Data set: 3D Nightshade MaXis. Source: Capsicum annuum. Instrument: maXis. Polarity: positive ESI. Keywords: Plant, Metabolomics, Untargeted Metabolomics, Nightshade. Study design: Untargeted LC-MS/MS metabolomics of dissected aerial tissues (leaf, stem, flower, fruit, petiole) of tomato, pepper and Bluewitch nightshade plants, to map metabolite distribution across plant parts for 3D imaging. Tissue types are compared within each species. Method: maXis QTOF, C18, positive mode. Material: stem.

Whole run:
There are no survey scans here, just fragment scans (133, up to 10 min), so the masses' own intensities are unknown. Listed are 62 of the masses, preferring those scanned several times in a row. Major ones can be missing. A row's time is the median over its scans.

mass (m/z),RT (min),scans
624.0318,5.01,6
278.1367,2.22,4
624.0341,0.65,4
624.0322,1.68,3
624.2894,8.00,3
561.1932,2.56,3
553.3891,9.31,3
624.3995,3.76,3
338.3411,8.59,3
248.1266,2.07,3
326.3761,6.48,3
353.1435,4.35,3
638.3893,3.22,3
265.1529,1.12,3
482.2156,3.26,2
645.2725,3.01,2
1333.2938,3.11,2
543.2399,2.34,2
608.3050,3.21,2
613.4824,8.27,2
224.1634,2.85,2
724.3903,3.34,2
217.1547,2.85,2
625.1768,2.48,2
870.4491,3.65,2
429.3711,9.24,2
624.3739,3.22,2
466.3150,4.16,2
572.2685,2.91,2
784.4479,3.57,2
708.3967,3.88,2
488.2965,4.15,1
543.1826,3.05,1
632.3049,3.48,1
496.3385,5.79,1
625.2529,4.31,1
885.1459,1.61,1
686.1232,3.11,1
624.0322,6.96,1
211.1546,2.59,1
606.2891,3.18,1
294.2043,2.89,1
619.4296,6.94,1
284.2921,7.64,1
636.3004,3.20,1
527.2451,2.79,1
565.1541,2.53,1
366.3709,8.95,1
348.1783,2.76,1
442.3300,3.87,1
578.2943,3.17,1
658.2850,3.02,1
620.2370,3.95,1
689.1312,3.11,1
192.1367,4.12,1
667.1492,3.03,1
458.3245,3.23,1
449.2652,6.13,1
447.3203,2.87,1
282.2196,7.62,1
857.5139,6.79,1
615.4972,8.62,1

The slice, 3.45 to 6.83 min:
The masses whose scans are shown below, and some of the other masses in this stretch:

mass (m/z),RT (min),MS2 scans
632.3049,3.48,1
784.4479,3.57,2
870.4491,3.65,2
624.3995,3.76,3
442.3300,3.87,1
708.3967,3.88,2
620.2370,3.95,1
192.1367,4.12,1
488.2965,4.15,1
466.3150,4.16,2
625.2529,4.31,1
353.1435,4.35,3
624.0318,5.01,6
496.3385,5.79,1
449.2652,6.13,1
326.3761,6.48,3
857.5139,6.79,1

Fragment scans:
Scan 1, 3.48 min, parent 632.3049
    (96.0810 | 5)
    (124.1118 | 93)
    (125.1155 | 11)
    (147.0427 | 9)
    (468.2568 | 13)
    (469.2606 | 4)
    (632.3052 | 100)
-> Small ions: 124.1118 C8H14N+, 96.0810 C6H10N+. Tentative formulas, best first: C33H46NO11+, score 0.14. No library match.

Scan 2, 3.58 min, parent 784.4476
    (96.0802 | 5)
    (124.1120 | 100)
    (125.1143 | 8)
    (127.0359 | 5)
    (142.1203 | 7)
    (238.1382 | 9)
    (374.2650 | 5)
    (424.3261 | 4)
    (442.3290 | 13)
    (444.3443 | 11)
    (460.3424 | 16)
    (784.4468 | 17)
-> Mass differences fit C12H20O10 to 460.3424. Small ions: 124.1120 C8H14N+. No confident formula. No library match.

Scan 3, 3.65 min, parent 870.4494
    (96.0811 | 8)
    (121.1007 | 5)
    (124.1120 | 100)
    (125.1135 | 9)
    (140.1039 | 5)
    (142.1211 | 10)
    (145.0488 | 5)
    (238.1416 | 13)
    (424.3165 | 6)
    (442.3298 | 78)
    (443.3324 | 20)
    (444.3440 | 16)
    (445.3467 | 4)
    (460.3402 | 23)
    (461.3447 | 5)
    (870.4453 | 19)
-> Small ions: 124.1120 C8H14N+, 96.0811 C6H10N+. No confident formula. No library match.

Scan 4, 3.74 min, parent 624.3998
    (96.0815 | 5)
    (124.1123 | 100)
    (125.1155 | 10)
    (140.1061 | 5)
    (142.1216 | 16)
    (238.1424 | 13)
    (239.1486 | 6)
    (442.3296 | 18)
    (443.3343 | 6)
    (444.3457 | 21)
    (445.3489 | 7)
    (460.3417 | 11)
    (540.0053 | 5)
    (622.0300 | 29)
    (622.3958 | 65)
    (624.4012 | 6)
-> Small ions: 124.1123 C8H14N+, 96.0815 C6H10N+. No confident formula. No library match.

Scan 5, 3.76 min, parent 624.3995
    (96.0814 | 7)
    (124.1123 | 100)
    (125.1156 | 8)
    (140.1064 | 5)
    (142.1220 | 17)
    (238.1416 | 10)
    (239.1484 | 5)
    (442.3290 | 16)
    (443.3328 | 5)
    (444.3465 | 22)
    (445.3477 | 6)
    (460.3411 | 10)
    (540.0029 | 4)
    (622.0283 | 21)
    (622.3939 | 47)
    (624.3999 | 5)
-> Small ions: 124.1123 C8H14N+, 96.0814 C6H10N+. No confident formula. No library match.

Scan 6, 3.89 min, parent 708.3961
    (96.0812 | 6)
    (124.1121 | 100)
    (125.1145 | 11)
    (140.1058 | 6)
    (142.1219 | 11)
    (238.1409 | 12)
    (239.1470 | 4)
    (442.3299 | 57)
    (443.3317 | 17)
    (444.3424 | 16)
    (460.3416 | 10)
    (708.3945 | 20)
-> Ion formula probably C37H58NO12+. Confidence 0.54.
Annotated peaks:
96.0812 C6H10N+
124.1121 C8H14N+
140.1058 C8H14NO+
142.1219 C8H16NO+
442.3299 C28H44NO3+
460.3416 C28H46NO4+
708.3945 precursor

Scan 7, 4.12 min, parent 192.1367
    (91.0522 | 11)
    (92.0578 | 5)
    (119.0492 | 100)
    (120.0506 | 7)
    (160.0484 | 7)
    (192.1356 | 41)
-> Ion formula probably C12H18NO+. Confidence 0.87. Class: Benzene and substituted derivatives. A better scan would help confirm this.
Annotated peaks:
119.0492 C8H7O+ (C4H11N lost)

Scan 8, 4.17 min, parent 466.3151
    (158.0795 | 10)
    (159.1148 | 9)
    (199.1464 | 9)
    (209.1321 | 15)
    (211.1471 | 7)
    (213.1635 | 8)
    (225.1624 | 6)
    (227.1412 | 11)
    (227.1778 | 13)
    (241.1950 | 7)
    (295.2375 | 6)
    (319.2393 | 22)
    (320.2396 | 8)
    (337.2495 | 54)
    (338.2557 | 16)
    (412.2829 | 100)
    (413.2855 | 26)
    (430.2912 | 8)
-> [M+H]+ of C26H43NO6; best candidate, uncertain: glycocholic acid, CC(CCC(=O)NCC(=O)O)C1CCC2C3C(O)CC4CC(O)CCC4(C)C3CC(O)C12C. Confidence 0.69. Class: Steroids and steroid derivatives.
Annotated peaks:
199.1464 C15H19+
209.1321 C16H17+
211.1471 C16H19+
213.1635 C16H21+
225.1624 C17H21+
227.1412 C16H19O+
227.1778 C17H23+
241.1950 C18H25+
319.2393 C24H31+
320.2396 C23H30N+
412.2829 C26H38NO3+ (3 H2O lost)
Ranked candidates for C26H43NO6 [M+H]+:
glycocholic acid, CC(CCC(=O)NCC(=O)O)C1CCC2C3C(O)CC4CC(O)CCC4(C)C3CC(O)C12C: 0.69
CC(CCC(=O)NCC(=O)O)C1CCC2C3(O)CCC4CC(O)CCC4(C)C3CC(O)C12C: 0.06
something else: 0.25

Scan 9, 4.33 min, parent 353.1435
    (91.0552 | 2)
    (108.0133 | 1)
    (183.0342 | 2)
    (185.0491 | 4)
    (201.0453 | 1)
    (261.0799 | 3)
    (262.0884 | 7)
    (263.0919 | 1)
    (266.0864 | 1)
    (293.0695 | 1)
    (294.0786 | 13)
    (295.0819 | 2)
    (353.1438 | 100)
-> The ion is C25H22P+.

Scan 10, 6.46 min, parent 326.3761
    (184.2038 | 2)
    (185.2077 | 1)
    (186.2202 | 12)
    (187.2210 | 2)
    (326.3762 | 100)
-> Tentatively Didecyl-dimethylammonium, CCCCCCCCCC[N+](C)(C)CCCCCCCCCC or a related isomer (C22H48N, [M]+). Confidence 0.62. Class: Organonitrogen compounds. A better scan would help confirm this.
Annotated peaks:
186.2202 C12H28N+
326.3762 precursor

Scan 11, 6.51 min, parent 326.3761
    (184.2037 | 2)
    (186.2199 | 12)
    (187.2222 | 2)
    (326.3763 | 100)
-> The ion is C22H48N+. A better scan would help confirm this.

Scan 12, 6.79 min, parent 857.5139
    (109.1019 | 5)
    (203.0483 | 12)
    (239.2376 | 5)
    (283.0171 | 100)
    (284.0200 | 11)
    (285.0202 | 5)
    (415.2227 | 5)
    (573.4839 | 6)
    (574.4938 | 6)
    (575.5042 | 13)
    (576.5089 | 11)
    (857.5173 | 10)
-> Probably PI 34:2, C43H79O13P, as [M+Na]+. Confidence 0.72.
Annotated peaks:
109.1019 C8H13+
239.2376 C16H31O+
857.5173 precursor

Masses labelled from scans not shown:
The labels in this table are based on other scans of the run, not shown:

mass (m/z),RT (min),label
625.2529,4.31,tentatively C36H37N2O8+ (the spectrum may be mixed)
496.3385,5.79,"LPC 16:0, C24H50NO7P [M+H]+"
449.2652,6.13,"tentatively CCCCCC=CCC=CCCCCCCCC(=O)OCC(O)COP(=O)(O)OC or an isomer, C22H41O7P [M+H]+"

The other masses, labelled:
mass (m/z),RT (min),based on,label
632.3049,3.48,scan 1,unknown
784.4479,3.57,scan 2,unknown
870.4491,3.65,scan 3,unknown
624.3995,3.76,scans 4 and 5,unknown
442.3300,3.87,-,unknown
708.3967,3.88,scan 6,tentatively C37H58NO12+
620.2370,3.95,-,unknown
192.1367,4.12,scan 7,tentatively C12H18NO+
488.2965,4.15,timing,probably [M+Na]+ of the molecule that gives 466.3150 (tentatively glycocholic acid)
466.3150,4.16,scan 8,"tentatively glycocholic acid, C26H43NO6 [M+H]+"
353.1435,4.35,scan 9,probably C25H22P+
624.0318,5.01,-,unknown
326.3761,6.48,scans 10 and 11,"tentatively Didecyl-dimethylammonium or an isomer, C22H48N [M]+, usually a lab contaminant"
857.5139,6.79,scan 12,"likely PI 34:2, C43H79O13P [M+Na]+"

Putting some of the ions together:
- At 4.16 min, 2 masses probably come from one molecule, tentatively glycocholic acid (C26H43NO6): 466.3150 [M+H]+ and 488.2965 [M+Na]+.